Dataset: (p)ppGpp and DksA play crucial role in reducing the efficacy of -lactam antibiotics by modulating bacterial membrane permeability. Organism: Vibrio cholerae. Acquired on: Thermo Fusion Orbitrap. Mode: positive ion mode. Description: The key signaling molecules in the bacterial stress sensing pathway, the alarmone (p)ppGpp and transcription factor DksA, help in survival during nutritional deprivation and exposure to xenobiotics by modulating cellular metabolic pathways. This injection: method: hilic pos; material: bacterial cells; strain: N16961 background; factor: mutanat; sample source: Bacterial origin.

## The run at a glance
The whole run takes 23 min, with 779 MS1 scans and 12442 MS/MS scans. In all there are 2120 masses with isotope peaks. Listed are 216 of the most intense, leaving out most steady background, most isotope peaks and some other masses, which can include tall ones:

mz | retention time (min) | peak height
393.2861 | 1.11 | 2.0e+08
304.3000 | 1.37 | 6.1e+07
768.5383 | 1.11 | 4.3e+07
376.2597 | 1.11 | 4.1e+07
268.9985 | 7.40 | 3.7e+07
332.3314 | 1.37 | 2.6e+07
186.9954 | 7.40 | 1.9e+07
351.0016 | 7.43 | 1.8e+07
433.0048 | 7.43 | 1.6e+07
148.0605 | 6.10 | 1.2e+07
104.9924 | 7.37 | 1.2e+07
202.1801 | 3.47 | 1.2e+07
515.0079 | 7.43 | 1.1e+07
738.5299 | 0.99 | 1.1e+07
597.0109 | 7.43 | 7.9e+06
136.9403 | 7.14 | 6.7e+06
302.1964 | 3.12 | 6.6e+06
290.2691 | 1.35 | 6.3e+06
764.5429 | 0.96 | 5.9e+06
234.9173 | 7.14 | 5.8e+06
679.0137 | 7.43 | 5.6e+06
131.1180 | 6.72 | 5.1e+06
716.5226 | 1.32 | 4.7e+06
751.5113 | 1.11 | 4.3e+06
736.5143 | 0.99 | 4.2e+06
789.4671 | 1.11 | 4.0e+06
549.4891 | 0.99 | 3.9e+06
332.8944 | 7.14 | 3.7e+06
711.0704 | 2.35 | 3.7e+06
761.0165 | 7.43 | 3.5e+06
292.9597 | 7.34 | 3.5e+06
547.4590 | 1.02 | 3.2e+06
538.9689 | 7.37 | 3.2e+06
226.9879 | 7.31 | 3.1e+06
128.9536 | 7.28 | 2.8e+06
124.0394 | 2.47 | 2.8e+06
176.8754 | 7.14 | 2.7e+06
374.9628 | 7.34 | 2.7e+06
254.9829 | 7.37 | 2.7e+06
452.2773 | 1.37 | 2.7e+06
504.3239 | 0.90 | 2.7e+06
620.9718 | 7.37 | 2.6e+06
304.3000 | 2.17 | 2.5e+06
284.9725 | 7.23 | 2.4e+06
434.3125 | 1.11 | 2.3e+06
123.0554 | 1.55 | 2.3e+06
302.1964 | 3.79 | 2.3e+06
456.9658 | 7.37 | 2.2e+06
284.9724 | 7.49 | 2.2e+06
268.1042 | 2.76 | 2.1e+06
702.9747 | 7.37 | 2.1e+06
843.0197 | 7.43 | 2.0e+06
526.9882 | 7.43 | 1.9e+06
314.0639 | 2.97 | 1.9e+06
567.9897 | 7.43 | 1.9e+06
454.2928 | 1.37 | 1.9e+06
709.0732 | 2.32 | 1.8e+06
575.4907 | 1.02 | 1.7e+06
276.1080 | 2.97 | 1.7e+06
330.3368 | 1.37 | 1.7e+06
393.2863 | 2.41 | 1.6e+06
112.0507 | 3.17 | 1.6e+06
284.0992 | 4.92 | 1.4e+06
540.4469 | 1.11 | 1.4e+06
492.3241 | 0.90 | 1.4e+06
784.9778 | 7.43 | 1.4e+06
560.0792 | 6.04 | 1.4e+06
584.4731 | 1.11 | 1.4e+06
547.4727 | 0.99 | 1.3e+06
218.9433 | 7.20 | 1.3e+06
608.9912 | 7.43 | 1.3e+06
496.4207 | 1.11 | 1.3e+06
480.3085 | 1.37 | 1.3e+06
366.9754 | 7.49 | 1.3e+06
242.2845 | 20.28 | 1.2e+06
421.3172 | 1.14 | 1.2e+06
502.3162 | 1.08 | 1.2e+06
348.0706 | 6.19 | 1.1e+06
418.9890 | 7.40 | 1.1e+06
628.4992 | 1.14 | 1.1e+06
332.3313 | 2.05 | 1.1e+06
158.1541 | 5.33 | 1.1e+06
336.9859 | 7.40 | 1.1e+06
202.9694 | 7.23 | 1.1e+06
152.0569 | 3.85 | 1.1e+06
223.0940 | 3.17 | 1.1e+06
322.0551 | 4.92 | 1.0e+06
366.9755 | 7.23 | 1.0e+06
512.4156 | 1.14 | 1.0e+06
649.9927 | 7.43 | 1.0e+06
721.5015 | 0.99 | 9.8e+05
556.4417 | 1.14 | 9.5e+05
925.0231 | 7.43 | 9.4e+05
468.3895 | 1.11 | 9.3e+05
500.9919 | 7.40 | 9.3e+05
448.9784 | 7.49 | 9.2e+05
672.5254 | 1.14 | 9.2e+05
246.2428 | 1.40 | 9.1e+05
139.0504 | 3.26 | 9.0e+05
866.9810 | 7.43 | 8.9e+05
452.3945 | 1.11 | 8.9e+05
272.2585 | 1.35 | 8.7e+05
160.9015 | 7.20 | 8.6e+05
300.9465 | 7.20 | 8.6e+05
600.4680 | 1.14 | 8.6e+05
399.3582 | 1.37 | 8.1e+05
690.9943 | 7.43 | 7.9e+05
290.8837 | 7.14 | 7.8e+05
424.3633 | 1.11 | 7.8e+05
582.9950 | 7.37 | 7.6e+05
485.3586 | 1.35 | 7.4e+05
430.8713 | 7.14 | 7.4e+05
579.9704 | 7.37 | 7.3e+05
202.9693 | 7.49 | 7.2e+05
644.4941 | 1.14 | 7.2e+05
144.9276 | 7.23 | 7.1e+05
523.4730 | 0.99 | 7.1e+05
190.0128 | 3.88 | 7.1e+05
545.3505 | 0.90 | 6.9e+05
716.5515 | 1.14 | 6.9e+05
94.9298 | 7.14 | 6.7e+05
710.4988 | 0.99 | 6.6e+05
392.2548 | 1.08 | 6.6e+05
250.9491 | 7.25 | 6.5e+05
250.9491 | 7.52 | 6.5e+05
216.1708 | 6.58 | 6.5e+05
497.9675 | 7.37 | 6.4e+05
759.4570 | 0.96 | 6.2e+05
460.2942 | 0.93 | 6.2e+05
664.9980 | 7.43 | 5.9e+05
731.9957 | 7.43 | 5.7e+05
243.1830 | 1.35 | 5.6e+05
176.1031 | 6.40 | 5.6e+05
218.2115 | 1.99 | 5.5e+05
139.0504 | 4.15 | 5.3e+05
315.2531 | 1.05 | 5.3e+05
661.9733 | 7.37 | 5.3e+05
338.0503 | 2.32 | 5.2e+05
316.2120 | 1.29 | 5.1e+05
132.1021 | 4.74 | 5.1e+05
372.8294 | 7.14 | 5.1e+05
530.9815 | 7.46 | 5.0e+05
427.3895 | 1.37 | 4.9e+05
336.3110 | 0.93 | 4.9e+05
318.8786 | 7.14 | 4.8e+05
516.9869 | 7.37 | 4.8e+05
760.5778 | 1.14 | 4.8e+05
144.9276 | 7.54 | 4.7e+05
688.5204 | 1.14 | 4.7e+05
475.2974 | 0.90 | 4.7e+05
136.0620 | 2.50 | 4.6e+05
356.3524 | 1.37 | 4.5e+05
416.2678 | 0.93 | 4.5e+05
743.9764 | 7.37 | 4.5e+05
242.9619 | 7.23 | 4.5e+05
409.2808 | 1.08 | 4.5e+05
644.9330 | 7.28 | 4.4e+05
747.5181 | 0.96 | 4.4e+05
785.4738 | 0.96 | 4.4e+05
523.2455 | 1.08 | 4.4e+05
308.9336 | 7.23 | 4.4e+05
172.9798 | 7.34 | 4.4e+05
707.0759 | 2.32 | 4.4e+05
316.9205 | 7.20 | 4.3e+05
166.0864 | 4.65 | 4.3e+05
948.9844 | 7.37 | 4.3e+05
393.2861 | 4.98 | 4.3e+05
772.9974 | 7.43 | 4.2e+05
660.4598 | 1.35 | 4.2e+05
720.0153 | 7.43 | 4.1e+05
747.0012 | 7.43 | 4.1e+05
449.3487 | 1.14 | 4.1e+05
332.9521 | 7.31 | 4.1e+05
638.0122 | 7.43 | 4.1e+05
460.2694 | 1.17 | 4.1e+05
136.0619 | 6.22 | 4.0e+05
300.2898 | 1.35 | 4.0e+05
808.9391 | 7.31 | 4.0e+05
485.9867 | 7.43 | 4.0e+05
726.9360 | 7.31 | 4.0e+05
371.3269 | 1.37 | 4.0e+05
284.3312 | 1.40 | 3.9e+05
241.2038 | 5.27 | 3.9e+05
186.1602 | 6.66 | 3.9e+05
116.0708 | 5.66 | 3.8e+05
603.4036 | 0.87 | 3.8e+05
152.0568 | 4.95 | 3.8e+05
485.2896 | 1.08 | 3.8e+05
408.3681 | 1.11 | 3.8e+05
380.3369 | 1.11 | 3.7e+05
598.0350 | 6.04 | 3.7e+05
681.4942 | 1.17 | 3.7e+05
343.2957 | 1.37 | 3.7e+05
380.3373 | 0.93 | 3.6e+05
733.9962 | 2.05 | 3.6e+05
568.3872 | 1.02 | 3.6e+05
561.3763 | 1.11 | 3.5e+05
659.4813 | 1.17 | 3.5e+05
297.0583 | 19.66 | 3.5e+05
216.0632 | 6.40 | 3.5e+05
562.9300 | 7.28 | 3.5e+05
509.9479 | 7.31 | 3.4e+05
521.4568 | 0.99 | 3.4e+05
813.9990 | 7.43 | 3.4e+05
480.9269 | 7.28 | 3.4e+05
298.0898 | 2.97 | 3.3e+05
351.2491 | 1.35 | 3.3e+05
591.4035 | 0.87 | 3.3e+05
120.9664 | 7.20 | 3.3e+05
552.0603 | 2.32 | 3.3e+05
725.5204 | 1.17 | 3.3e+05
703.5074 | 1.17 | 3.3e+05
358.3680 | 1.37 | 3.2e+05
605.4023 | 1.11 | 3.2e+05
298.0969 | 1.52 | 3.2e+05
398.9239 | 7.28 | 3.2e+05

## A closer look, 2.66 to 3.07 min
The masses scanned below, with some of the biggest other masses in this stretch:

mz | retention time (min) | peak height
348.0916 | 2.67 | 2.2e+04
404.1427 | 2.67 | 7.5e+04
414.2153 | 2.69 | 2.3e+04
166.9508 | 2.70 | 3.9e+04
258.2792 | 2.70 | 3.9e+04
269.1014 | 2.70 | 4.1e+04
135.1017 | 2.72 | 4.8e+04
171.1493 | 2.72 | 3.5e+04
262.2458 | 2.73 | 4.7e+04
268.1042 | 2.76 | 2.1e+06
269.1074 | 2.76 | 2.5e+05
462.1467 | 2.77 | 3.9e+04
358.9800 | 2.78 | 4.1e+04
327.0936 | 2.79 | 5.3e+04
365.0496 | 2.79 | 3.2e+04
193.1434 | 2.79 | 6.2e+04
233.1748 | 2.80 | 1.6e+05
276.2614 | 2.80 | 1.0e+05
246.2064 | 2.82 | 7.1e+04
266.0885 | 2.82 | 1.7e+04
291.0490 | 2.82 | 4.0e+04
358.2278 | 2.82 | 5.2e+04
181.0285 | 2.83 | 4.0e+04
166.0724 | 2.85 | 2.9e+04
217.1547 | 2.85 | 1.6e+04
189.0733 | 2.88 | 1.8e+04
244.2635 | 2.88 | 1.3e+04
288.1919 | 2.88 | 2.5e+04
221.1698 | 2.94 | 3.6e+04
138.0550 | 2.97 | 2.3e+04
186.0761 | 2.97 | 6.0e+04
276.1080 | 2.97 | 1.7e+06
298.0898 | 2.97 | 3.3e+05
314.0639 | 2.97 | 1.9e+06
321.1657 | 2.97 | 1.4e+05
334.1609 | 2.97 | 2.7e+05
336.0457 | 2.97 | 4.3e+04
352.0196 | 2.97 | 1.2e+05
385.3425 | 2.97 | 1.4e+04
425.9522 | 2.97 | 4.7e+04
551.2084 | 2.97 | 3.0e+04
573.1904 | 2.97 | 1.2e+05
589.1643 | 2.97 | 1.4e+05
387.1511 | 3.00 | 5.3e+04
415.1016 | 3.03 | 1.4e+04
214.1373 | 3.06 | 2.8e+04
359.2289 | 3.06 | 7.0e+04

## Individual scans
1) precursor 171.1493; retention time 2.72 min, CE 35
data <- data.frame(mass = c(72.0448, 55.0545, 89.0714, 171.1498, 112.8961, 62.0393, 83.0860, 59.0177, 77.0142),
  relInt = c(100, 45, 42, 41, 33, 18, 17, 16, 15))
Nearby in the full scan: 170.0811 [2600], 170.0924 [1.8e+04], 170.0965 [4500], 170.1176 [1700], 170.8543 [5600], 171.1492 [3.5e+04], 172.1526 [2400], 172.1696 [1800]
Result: [M+H]+ of C9H18N2O; best candidate, uncertain: 3-Cyclohexyl-1,1-dimethylurea, CN(C)C(=O)NC1CCCCC1.
Ranked candidates for C9H18N2O [M+H]+: 3-Cyclohexyl-1,1-dimethylurea, CN(C)C(=O)NC1CCCCC1, p=0.59 | N,N,4,4,6-pentamethyl-5,6-dihydro-1,3-oxazin-2-amine, CC1CC(C)(C)N=C(N(C)C)O1, p=0.05 | other, p=0.36

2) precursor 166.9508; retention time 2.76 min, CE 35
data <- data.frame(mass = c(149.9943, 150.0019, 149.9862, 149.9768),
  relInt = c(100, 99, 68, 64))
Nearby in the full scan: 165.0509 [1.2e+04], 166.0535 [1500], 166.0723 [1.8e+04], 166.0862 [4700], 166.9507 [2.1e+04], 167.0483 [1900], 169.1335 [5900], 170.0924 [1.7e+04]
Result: Tentative composition C5HClNaO3+. Much of the strong signal is not assigned to this ion.

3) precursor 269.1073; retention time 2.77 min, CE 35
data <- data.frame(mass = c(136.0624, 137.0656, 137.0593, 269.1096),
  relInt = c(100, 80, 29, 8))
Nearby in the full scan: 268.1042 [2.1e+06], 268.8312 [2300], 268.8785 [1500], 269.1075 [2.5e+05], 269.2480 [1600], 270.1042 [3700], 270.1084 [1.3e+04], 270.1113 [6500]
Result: Losses from the precursor: C5H8O4 to 137.0656. Ion formula C10H14N5O4+; adduct and structure open. What was isolated is the M+1 isotope of that ion.

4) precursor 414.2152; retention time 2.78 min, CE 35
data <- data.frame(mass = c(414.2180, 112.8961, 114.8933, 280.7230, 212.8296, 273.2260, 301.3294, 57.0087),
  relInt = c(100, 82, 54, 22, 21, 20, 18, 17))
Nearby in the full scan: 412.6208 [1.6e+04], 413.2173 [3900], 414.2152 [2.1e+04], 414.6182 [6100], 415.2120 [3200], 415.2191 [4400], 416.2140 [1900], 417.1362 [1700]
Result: Tentative composition C21H33KN3O3+. Another ion of the same compound would help confirm this. Much of the strong signal is not assigned to this ion.

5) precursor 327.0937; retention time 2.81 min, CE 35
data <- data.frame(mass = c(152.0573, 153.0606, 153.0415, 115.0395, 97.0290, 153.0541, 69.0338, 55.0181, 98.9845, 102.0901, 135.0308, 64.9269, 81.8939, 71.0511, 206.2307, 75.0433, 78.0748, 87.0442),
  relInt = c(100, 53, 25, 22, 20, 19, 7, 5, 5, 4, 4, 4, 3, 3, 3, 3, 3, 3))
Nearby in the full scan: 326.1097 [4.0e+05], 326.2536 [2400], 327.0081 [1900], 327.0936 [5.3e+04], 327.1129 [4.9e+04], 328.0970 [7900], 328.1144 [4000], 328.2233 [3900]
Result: Formula: undetermined. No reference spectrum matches. The spectrum may be mixed.

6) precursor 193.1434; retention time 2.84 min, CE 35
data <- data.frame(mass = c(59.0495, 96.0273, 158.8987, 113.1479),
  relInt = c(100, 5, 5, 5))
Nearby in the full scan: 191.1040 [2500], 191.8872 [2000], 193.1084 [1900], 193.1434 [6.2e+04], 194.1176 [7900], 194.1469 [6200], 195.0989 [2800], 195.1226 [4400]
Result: Ion formula C9H21O4+; adduct and structure open.

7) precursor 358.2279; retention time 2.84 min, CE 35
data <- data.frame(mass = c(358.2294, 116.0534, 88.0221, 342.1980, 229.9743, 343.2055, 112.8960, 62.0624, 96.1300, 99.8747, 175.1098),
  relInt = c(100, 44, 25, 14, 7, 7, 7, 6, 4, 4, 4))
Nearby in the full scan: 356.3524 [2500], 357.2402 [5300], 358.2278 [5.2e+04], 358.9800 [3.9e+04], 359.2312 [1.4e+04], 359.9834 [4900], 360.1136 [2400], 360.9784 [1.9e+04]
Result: Tentative composition C24H28N3+. This scan alone may not settle the call.

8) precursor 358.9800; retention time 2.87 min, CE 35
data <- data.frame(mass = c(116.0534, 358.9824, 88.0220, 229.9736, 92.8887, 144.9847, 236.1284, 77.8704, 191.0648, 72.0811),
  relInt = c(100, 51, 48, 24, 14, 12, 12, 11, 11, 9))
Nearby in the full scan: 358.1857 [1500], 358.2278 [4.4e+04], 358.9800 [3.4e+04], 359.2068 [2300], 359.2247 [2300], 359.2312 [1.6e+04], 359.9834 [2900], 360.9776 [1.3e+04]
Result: Reads as aluminium adduct ion (AlC15H8O7S+).

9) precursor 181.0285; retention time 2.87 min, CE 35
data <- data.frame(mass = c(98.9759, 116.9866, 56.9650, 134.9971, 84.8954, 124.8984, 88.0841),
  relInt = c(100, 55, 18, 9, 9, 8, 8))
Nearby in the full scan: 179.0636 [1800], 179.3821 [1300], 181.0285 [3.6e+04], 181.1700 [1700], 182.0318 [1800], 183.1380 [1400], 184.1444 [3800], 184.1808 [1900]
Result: Likely inorganic or metal-containing ion.

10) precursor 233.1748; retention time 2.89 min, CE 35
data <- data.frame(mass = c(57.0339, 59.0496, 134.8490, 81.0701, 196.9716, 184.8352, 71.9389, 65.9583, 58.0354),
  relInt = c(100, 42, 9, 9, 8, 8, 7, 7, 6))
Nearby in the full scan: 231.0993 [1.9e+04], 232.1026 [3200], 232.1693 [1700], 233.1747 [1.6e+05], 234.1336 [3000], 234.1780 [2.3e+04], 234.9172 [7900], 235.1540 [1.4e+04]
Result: Ion formula C12H25O4+; adduct and structure open.
Ranked candidates: C=CCOCC(C)OCC(C)OCC(C)O as [M+H]+, p=0.05 | Tetrapropylene glycol, CC(O)COC(C)COC(C)COC(C)CO as [M+H-H2O]+, p=0.05 | other, p=0.90

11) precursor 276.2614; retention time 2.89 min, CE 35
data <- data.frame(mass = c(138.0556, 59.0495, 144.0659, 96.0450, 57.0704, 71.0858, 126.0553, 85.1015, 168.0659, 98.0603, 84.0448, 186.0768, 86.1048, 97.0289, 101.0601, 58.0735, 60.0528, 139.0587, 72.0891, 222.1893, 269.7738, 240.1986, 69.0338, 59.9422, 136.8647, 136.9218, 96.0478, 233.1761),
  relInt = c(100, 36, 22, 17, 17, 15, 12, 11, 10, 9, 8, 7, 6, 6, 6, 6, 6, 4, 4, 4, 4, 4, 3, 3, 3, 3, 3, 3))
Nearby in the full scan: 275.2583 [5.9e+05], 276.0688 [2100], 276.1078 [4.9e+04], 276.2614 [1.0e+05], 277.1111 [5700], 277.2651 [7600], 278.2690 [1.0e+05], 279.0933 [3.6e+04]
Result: Ion formula C16H35O3+; adduct and structure open. What was isolated is the M+1 isotope of that ion.

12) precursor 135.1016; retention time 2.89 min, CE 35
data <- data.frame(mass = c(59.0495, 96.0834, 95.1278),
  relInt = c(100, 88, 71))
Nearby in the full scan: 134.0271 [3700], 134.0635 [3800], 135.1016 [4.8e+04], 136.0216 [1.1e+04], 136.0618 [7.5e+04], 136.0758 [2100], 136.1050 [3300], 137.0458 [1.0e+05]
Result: Ion C6H15O3+, likely [M+H]+ of C6H14O3; structure open.

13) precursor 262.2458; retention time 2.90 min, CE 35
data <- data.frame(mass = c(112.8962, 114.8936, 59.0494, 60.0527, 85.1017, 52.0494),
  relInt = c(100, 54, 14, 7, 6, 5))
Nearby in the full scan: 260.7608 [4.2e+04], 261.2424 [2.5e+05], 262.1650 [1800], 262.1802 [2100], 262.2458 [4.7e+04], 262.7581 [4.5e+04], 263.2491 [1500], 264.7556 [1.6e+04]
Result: Ion formula C15H33O3+; adduct and structure open. What was isolated is the M+1 isotope of that ion. The spectrum may be mixed.

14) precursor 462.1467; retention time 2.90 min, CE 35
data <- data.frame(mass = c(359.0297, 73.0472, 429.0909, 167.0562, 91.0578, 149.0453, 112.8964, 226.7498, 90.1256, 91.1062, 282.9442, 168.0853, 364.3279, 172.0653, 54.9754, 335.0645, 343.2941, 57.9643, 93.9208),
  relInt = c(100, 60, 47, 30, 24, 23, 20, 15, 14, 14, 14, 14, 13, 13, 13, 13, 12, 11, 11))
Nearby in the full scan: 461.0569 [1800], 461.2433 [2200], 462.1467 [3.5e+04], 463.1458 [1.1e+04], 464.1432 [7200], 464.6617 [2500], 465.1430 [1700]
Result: Likely siloxane background ion.

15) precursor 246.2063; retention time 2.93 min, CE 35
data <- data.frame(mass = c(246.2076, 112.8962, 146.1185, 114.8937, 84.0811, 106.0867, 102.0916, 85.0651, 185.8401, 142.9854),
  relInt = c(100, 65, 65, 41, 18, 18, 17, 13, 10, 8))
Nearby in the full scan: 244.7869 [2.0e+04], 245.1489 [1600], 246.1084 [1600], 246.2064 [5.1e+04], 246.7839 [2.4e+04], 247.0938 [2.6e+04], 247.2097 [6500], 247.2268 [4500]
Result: Ion C13H28NO3+, likely [M+H]+ of C13H27NO3; structure open.
Ranked candidates for C13H27NO3 [M+H]+: CC1(C)CC(O)CC(C)(C)N1CCOCCO (in silico), p=0.14 | CC1(C)CC(OCCO)CC(C)(C)N1CCO, p=0.06 | CC1(C)CC(O)CC(C)(C)N1C(C)(O)CCO, p=0.04 | other, p=0.76

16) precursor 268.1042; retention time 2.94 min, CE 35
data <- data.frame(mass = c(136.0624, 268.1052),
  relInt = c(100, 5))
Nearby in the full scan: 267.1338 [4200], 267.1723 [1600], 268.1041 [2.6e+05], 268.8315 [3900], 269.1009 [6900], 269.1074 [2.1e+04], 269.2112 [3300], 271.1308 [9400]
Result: Ion formula C10H14N5O4+; adduct and structure open.
Ranked candidates for C10H13N5O4 [M+H]+: 2-(hydroxymethyl)-5-(2-imino-1H-purin-9-yl)oxolane-3,4-diol, N=c1nc2c(c[nH]1)ncn2C1OC(CO)C(O)C1O, p=0.15 | Adenosine, Nc1ncnc2c1ncn2C1OC(CO)C(O)C1O, p=0.09 | Nc1nncc2c1ncn2C1OC(CO)C(O)C1O, p=0.05 | 2-(6-aminopurin-9-yl)-5-methoxyoxolane-3,4-diol, COC1OC(n2cnc3c(N)ncnc32)C(O)C1O, p=0.04 | other, p=0.67

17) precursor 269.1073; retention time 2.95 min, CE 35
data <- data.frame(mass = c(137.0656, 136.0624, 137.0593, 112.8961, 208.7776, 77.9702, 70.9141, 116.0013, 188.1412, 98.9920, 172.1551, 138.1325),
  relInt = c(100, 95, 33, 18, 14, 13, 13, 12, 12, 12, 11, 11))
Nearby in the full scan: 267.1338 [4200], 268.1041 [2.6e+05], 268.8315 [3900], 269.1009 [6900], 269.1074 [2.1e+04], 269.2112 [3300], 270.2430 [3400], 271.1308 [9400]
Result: Losses from the precursor: C5H8O4 to 137.0656. Ion formula C10H14N5O4+; adduct and structure open. What was isolated is the M+1 isotope of that ion.

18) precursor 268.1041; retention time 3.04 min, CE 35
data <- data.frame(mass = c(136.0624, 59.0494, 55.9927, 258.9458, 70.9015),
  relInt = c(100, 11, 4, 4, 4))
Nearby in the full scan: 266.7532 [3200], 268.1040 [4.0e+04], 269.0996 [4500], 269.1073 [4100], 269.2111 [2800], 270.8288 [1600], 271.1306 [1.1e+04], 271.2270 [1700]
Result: Ion formula C10H14N5O4+; adduct and structure open.
Ranked candidates for C10H13N5O4 [M+H]+: 2-(hydroxymethyl)-5-(2-imino-1H-purin-9-yl)oxolane-3,4-diol, N=c1nc2c(c[nH]1)ncn2C1OC(CO)C(O)C1O, p=0.15 | Adenosine, Nc1ncnc2c1ncn2C1OC(CO)C(O)C1O, p=0.07 | 2-(6-aminopurin-9-yl)oxane-3,4,5-triol, Nc1ncnc2c1ncn2C1OCC(O)C(O)C1O, p=0.03 | other, p=0.75

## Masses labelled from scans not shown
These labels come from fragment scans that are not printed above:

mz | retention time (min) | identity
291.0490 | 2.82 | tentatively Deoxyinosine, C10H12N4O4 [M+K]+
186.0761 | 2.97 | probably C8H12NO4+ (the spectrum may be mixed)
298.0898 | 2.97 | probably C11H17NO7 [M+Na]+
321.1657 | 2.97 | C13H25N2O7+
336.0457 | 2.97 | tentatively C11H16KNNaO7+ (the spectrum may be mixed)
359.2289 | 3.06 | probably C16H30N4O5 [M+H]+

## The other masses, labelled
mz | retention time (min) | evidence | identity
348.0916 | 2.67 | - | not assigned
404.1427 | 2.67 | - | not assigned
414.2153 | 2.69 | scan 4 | tentatively C21H33KN3O3+ (the spectrum may be mixed)
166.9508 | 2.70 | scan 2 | tentatively C5HClNaO3+ (the spectrum may be mixed)
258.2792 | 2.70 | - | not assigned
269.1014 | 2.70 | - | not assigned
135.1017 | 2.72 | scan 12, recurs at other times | probably C6H14O3 [M+H]+ (perhaps background, or a peak's tail)
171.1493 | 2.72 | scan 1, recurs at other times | tentatively 3-Cyclohexyl-1,1-dimethylurea, C9H18N2O [M+H]+ (perhaps background, or a peak's tail)
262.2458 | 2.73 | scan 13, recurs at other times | perhaps an isotope peak of C15H33O3+ (perhaps background, or a peak's tail)
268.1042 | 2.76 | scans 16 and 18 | C10H14N5O4+
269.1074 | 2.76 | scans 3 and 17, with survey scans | probably an isotope peak of 268.1042
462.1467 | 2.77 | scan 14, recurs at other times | probably a siloxane background ion (perhaps background, or a peak's tail)
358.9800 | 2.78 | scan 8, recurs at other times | probably an aluminium adduct ion (perhaps background, or a peak's tail)
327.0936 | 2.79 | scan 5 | not assigned
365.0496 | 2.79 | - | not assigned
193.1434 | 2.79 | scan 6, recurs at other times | C9H21O4+ (perhaps background, or a peak's tail)
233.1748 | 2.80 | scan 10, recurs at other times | C12H25O4+ (perhaps background, or a peak's tail)
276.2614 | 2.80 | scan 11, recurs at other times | perhaps an isotope peak of C16H35O3+ (perhaps background, or a peak's tail)
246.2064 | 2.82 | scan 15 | probably C13H27NO3 [M+H]+
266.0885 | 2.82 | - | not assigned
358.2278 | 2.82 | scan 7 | tentatively C24H28N3+
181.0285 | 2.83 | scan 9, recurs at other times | probably an inorganic or metal-containing ion (perhaps background, or a peak's tail)
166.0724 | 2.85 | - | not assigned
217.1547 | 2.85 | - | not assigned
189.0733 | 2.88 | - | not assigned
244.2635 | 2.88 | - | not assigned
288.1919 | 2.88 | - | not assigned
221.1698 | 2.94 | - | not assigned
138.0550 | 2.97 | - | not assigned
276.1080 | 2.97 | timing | probably [M+H]+ of the molecule that gives 298.0898 (C11H17NO7)
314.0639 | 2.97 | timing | probably [M+K]+ of the molecule that gives 298.0898 (C11H17NO7)
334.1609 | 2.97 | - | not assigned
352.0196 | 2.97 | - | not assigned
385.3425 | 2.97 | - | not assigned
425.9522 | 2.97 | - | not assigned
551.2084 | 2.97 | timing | probably [2M+H]+ of the molecule that gives 298.0898 (C11H17NO7)
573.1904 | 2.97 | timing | probably [2M+Na]+ of the molecule that gives 298.0898 (C11H17NO7)
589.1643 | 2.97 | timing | probably [2M+K]+ of the molecule that gives 298.0898 (C11H17NO7)
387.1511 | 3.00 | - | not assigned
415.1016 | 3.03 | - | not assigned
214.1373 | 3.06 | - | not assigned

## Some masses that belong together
- At 2.97 min, 6 masses probably come from one molecule, C11H17NO7: 298.0898 [M+Na]+, 276.1080 [M+H]+, 314.0639 [M+K]+, 551.2084 [2M+H]+, 573.1904 [2M+Na]+ and 589.1643 [2M+K]+.